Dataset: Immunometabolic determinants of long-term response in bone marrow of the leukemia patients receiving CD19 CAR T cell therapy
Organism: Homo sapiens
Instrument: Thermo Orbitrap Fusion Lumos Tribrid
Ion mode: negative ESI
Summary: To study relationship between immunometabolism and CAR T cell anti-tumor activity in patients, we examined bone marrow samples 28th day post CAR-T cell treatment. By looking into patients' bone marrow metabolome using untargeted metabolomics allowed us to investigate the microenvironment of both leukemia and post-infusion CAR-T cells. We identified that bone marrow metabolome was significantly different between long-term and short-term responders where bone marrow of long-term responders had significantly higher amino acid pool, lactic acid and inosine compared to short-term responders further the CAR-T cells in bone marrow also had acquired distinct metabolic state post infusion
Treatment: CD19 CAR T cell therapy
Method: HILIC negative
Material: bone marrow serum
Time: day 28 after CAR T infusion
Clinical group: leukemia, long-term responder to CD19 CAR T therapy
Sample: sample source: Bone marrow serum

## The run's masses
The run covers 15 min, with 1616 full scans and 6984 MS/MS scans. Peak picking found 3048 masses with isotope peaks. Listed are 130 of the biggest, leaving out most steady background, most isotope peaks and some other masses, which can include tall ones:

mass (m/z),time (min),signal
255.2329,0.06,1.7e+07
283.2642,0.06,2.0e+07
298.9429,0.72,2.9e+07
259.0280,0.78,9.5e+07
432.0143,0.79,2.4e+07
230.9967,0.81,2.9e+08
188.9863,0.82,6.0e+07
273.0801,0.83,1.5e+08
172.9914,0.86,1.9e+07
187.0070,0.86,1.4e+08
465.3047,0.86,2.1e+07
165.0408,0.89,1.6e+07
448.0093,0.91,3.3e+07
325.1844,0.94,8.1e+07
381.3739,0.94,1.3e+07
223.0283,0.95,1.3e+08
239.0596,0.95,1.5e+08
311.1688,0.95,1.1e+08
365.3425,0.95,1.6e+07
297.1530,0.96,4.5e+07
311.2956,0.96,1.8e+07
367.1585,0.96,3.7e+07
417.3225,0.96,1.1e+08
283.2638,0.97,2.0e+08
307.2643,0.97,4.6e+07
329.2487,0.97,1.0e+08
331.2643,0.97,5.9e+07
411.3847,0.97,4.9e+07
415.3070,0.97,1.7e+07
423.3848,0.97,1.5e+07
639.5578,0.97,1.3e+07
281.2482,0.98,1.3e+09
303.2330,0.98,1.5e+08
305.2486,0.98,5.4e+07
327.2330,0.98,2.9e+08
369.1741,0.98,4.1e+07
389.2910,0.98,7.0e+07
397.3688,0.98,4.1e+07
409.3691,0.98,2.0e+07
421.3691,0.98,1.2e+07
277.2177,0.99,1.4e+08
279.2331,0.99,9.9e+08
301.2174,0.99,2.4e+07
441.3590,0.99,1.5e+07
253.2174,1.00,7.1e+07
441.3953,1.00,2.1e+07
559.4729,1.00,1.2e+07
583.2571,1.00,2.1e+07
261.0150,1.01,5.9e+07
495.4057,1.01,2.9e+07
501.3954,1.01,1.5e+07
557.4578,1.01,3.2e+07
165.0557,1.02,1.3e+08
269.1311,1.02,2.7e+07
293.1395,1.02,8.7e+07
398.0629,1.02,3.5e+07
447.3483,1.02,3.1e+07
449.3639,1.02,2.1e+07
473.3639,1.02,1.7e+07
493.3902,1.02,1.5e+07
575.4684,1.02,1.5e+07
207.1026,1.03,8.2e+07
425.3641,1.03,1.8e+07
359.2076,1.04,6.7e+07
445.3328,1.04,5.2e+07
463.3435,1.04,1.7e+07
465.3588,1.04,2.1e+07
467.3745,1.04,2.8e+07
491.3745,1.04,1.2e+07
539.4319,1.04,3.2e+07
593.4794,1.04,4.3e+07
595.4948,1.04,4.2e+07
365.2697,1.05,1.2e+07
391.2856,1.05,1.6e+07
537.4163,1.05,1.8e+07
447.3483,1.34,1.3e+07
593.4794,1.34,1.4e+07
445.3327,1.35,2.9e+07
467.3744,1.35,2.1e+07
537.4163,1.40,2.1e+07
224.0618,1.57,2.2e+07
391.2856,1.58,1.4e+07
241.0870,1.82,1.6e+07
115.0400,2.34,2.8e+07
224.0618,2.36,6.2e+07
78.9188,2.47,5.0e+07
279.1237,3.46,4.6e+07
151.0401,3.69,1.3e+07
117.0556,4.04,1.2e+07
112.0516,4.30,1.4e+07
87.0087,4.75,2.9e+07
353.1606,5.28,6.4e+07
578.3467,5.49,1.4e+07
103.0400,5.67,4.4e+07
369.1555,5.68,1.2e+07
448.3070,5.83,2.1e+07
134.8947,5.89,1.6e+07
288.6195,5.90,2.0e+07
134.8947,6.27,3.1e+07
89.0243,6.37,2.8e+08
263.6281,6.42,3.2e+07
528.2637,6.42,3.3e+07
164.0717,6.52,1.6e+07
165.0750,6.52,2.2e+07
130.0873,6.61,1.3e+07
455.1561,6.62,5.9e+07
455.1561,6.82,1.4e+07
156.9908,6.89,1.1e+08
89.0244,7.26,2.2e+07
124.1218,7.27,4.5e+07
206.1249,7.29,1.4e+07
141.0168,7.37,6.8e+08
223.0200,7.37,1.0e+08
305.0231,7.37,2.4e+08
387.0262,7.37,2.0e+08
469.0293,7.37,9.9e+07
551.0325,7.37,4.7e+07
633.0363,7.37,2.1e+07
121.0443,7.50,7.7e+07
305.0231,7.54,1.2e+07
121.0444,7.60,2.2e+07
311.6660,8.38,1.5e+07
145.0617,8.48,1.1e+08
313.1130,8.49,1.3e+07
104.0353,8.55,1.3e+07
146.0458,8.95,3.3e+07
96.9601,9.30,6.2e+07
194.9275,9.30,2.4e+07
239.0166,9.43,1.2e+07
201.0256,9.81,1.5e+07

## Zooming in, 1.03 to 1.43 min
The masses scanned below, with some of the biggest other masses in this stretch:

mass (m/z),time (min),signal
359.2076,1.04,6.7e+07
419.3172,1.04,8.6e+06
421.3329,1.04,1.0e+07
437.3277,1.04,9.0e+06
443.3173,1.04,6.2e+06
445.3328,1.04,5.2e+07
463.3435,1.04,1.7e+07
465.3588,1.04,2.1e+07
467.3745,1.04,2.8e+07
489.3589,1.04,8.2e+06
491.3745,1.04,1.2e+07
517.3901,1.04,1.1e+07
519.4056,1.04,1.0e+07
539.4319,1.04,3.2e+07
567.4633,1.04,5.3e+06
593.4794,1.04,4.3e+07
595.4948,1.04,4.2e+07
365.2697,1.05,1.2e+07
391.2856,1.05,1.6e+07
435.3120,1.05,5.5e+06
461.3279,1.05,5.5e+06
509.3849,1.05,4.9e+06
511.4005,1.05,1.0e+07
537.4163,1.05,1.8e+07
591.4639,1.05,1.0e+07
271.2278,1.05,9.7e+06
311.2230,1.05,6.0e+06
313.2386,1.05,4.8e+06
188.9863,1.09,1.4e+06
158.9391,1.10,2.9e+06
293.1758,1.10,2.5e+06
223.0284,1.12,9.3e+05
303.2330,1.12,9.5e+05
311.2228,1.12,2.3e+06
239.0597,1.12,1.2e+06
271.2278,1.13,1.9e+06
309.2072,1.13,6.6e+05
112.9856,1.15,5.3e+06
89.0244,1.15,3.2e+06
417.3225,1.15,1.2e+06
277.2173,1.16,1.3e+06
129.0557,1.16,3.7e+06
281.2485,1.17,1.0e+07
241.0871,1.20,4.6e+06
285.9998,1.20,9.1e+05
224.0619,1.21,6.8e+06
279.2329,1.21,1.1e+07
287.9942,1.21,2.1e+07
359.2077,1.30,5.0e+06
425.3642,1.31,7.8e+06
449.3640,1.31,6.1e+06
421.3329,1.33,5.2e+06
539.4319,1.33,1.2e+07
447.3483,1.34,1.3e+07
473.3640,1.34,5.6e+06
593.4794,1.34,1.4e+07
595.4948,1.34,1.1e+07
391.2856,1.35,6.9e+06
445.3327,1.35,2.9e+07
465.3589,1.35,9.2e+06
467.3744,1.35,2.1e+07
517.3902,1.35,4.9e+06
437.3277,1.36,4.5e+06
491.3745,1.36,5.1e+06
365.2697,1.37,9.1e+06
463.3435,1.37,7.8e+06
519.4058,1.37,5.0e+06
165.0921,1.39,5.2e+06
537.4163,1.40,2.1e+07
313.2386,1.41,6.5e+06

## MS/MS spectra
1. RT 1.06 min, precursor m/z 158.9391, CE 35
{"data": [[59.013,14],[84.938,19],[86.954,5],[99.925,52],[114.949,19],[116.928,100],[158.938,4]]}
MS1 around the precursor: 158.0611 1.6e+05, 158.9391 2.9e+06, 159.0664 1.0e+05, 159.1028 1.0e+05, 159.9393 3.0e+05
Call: Reads as inorganic or metal-containing ion.

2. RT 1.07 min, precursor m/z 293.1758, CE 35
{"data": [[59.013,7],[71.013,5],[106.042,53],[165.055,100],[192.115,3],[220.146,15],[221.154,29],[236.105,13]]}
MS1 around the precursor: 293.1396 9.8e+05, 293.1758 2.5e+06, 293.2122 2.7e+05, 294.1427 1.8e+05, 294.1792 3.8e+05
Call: Composition C17H25O4-; not identified further.
Peak assignments:
236.105 = C13H16O4-•
221.154 = C14H21O2- (loss of C3H4O2)
220.146 = C14H20O2-•
165.055 = C9H9O3-
106.042 = C7H6O-•
71.013 = C3H3O2-
59.013 = C2H3O2-

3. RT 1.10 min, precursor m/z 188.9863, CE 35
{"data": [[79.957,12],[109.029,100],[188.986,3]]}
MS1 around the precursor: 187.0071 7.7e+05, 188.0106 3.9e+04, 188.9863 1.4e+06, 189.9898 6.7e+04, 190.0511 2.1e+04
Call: Ion C6H5O5S-, likely [M-H]- of C6H6O5S; structure open.
Peak assignments:
188.986 = C6H5O5S- (precursor)
109.029 = C6H5O2- (loss of SO3)
Possible structures for C6H6O5S [M-H]- (probability):
Pyrocatechol sulfate, O=S(=O)(O)Oc1ccccc1O, p=45%
Quinol sulfate, O=S(=O)(O)Oc1ccc(O)cc1, p=5%
2,6-dioxocyclohex-3-ene-1-sulfonic acid, O=C1C=CCC(=O)C1S(=O)(=O)O, p=3%
other, p=47%

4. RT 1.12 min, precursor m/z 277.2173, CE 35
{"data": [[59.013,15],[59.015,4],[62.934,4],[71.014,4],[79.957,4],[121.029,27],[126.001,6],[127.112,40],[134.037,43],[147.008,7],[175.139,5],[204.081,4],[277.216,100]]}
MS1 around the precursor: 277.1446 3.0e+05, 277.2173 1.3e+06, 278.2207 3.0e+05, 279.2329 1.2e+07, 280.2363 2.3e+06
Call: Ion C18H29O2-, likely [M-H]- of C18H30O2; structure open. This scan alone may not settle the call.
Peak assignments:
277.216 = C18H29O2- (precursor)
127.112 = C8H15O-
121.029 = C7H5O2-
71.014 = C3H3O2-
59.013 = C2H3O2-

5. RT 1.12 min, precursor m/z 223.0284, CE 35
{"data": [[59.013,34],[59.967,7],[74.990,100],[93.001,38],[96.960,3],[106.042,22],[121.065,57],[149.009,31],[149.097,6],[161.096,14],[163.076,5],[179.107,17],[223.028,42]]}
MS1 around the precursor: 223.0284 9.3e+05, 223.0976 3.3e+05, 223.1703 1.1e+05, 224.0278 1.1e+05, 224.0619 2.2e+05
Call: Small ions: 59.013 C2H3O2-.

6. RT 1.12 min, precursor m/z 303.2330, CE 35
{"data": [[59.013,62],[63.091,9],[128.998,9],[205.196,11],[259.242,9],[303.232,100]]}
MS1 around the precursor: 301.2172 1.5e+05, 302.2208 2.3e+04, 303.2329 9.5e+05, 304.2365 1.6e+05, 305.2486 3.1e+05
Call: Probably FA 20:4, C20H32O2, as [M-H]-.
Peak assignments:
303.232 = C20H31O2- (precursor)
259.242 = C19H31- (loss of CO2)
205.196 = C15H25- (loss of C5H6O2)
59.013 = C2H3O2-

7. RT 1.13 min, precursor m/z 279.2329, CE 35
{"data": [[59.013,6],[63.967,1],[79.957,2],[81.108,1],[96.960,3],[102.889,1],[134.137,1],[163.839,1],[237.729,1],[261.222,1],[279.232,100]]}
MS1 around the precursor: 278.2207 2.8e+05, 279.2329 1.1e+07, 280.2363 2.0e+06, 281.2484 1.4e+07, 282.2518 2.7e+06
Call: Composition C18H31O2-; not identified further.

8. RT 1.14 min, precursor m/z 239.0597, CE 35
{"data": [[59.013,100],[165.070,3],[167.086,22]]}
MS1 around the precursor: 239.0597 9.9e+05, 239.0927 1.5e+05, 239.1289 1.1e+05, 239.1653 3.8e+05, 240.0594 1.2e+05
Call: Formula candidates: C8H15O6S- 0.64. The first would be C8H16O6S as [M-H]-. Small ions: 59.013 C2H3O2-.

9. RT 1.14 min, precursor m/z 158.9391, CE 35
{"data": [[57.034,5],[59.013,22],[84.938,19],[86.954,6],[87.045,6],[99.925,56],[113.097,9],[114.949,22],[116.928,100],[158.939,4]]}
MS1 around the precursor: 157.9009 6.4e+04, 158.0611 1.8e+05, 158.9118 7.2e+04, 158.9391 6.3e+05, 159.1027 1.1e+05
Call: Reads as inorganic or metal-containing ion.

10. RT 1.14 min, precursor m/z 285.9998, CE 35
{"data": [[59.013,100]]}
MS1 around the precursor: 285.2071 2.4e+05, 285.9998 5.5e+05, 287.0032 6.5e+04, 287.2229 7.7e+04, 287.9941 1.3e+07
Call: Formula candidates: C5H10N3O7P2- 0.09. Small ions: 59.013 C2H3O2-.

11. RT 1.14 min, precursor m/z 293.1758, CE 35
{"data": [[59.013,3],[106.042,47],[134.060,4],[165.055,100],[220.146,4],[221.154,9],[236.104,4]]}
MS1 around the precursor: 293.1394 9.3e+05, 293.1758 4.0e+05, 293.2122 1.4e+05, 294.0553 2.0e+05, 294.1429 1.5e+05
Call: Composition C17H25O4-; not identified further.
Peak assignments:
221.154 = C14H21O2- (loss of C3H4O2)
165.055 = C9H9O3-
106.042 = C7H6O-•

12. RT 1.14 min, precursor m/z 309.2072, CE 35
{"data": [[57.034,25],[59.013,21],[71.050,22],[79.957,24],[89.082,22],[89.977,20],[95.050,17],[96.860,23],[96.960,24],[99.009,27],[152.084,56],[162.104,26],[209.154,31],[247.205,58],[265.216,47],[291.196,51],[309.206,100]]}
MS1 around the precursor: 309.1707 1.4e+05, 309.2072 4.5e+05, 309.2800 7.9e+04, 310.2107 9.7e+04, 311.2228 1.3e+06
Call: Ion C18H29O4-, likely [M-H]- of C18H30O4; structure open.
Peak assignments:
309.206 = C18H29O4- (precursor)
291.196 = C18H27O3- (loss of H2O)
265.216 = C17H29O2- (loss of CO2)
247.205 = C17H27O- (loss of CH2O3)
209.154 = C13H21O2-
162.104 = C11H14O-•
152.084 = C9H12O2-•
99.009 = C4H3O3-
95.050 = C6H7O-
71.050 = C4H7O-
59.013 = C2H3O2-
57.034 = C3H5O-

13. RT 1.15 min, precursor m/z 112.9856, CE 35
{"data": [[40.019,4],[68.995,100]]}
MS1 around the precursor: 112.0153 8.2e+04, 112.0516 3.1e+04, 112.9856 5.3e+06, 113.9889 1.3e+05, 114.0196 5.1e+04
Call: Tentatively Trifluoroacetic acid, O=C(O)C(F)(F)F or a related isomer (C2HF3O2, [M-H]-). Class: Carboxylic acids and derivatives.
Peak assignments:
68.995 = CF3- (loss of CO2)
Possible structures for C2HF3O2 [M-H]- (probability):
Trifluoroacetic acid, O=C(O)C(F)(F)F, p=49%
other, p=51%

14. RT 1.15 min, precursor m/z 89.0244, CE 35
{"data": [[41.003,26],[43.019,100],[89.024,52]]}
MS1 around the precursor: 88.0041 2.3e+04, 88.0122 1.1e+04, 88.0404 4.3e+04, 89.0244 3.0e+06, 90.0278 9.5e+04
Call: Composition C3H5O3-; not identified further.
Peak assignments:
89.024 = C3H5O3- (precursor)
43.019 = C2H3O- (loss of CH2O2)
41.003 = C2HO- (loss of CH4O2)

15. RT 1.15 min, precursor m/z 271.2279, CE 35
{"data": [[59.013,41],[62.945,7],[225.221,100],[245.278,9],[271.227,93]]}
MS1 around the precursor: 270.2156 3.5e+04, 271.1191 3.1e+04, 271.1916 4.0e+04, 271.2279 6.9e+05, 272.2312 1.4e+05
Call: Composition C16H31O3-; not identified further. Class: Fatty Acyls.
Peak assignments:
271.227 = C16H31O3- (precursor)
225.221 = C15H29O- (loss of CH2O2)
59.013 = C2H3O2-

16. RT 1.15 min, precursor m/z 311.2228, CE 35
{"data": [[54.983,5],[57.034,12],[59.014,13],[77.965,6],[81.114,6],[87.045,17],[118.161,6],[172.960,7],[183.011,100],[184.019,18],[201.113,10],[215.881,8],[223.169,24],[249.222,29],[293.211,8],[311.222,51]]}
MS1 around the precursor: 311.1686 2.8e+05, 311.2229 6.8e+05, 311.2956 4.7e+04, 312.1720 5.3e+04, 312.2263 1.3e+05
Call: Ion C18H31O4-, likely [M-H]- of C18H32O4; structure open.

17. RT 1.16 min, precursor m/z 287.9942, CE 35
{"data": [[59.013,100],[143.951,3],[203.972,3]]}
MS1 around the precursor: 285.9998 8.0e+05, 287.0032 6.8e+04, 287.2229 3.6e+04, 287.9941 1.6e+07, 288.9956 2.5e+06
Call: Formula candidates: C8H8N3O5P2- 0.20. Small ions: 59.013 C2H3O2-.

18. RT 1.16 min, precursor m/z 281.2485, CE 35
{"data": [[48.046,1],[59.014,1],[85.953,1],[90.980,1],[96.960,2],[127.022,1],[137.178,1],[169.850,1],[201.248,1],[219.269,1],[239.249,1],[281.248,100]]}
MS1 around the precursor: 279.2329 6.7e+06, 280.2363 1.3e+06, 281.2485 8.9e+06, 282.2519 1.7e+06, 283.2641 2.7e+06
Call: Tentative composition C18H33O2-. This scan alone may not settle the call.

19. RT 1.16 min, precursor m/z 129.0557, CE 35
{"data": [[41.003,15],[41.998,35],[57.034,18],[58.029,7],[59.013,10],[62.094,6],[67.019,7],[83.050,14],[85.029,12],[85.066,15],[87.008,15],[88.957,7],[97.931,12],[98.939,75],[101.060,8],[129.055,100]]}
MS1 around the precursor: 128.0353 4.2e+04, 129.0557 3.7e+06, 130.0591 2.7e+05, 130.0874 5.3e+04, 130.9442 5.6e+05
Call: Composition C6H9O3-; not identified further.

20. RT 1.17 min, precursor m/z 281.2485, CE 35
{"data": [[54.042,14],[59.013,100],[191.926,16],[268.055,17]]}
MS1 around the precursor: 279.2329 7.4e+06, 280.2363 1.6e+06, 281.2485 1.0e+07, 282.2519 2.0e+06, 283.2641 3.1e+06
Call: Ion C18H33O2-, likely [M-H]- of C18H34O2; structure open.
Peak assignments:
59.013 = C2H3O2-
Possible structures for C18H34O2 [M-H]- (probability):
11E-Hexadecenyl acetate, CCCCC=CCCCCCCCCCCOC(C)=O, p=15%
7-Hexadecenyl acetate, CCCCCCCCC=CCCCCCCOC(C)=O, p=3%
other, p=82%

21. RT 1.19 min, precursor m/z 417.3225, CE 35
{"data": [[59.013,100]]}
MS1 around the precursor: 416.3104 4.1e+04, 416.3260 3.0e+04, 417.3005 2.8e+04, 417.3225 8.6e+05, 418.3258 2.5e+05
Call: Tentative composition C23H45O6-.
Peak assignments:
59.013 = C2H3O2-

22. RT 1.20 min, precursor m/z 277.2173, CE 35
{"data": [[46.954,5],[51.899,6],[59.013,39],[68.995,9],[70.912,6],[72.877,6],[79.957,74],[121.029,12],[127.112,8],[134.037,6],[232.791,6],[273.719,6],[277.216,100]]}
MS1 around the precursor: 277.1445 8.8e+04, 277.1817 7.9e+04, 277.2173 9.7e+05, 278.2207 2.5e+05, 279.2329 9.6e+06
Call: Composition C18H29O2-; not identified further. This scan alone may not settle the call.

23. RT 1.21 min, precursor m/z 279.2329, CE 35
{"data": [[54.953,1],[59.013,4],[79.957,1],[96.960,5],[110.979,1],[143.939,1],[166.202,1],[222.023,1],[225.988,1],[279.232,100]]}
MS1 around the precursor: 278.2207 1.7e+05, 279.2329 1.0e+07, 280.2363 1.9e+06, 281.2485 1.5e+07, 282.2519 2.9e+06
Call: Composition C18H31O2-; not identified further. Possibly formed in the source.

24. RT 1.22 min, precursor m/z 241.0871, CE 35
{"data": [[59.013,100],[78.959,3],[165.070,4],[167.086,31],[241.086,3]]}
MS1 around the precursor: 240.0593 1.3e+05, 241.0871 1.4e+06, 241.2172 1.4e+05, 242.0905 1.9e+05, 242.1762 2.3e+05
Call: Likely 2-benzhydryloxyacetic acid, O=C(O)COC(c1ccccc1)c1ccccc1 (C15H14O3, [M-H]-). Class: Benzene and substituted derivatives.
Peak assignments:
241.086 = C15H13O3- (precursor)
167.086 = C13H11- (loss of C2H2O3)
59.013 = C2H3O2- acetate or sugar cross-ring ion
Possible structures for C15H14O3 [M-H]- (probability):
2-benzhydryloxyacetic acid, O=C(O)COC(c1ccccc1)c1ccccc1, p=77%
other, p=23%

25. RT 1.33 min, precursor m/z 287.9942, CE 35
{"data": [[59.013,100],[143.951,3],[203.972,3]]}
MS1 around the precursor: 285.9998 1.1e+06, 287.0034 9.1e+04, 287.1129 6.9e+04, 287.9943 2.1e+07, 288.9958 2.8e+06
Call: Formula candidates: C8H8N3O5P2- 0.32. Small ions: 59.013 C2H3O2-.

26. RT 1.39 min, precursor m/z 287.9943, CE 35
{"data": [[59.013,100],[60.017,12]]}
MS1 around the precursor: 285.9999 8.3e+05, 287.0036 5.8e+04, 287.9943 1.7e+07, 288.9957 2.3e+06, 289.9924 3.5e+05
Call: Formula candidates: C8H8N3O5P2- 0.22. Small ions: 59.013 C2H3O2-.

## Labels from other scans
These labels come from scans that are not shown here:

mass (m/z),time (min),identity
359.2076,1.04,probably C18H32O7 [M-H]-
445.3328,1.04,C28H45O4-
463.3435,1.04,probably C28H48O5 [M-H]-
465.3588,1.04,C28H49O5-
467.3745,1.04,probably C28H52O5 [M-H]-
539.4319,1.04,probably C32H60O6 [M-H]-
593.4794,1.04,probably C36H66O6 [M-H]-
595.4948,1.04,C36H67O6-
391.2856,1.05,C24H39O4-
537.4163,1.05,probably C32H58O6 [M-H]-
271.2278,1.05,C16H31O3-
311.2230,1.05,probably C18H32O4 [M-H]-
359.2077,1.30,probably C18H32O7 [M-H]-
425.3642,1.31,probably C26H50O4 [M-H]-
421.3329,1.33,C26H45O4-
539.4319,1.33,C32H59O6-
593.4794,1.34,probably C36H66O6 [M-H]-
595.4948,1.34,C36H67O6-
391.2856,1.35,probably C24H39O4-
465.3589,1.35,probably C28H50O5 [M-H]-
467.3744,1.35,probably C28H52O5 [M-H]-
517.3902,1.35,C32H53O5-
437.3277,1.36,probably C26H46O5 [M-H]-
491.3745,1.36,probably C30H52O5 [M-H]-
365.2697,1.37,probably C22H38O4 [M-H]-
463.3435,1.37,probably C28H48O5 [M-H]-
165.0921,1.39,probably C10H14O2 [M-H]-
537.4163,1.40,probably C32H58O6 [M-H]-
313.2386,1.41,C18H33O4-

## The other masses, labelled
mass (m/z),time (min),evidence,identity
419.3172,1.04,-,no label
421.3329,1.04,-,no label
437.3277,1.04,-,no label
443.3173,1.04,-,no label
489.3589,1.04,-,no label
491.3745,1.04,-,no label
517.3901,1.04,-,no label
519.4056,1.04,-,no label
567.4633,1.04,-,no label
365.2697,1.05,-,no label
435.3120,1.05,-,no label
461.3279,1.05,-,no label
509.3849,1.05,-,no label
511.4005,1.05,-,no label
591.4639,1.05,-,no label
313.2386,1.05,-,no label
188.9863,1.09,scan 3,probably C6H6O5S [M-H]-
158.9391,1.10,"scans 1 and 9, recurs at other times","probably an inorganic or metal-containing ion (perhaps background, or a peak's tail)"
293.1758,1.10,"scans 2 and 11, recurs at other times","C17H25O4- (perhaps background, or a peak's tail)"
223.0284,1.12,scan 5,no label
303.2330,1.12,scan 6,"likely FA 20:4, C20H32O2 [M-H]-"
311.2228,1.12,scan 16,probably C18H32O4 [M-H]-
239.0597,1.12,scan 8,no label
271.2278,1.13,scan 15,C16H31O3-
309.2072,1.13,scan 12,probably C18H30O4 [M-H]-
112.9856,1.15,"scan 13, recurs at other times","tentatively Trifluoroacetic acid or an isomer, C2HF3O2 [M-H]-, usually a lab contaminant (perhaps background, or a peak's tail)"
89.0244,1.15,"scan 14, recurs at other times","C3H5O3- (perhaps background, or a peak's tail)"
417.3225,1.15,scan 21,tentatively C23H45O6-
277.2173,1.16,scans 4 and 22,probably C18H30O2 [M-H]-
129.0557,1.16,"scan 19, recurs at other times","probably C6H9O3- (perhaps background, or a peak's tail)"
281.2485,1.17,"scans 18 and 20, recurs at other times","probably C18H34O2 [M-H]- (perhaps background, or a peak's tail)"
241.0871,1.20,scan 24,"likely 2-benzhydryloxyacetic acid, C15H14O3 [M-H]-"
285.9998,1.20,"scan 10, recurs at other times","no label (perhaps background, or a peak's tail)"
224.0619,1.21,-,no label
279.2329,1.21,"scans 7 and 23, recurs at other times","probably C18H31O2- (perhaps background, or a peak's tail)"
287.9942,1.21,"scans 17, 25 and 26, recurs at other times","no label (perhaps background, or a peak's tail)"
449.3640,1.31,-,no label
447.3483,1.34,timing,probably [M-H-H2O]- of the molecule that gives 465.3589 (C28H50O5)
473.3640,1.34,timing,probably [M-H-H2O]- of the molecule that gives 491.3745 (C30H52O5)
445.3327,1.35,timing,probably [M-H-H2O]- of the molecule that gives 463.3435 (C28H48O5)
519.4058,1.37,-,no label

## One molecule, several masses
- At 1.35 min, 2 masses probably come from one molecule, C28H50O5: 465.3589 [M-H]- and 447.3483 [M-H-H2O]-.
- At 1.36 min, 2 masses probably come from one molecule, C30H52O5: 491.3745 [M-H]- and 473.3640 [M-H-H2O]-.
- At 1.37 min, 2 masses probably come from one molecule, C28H48O5: 463.3435 [M-H]- and 445.3327 [M-H-H2O]-.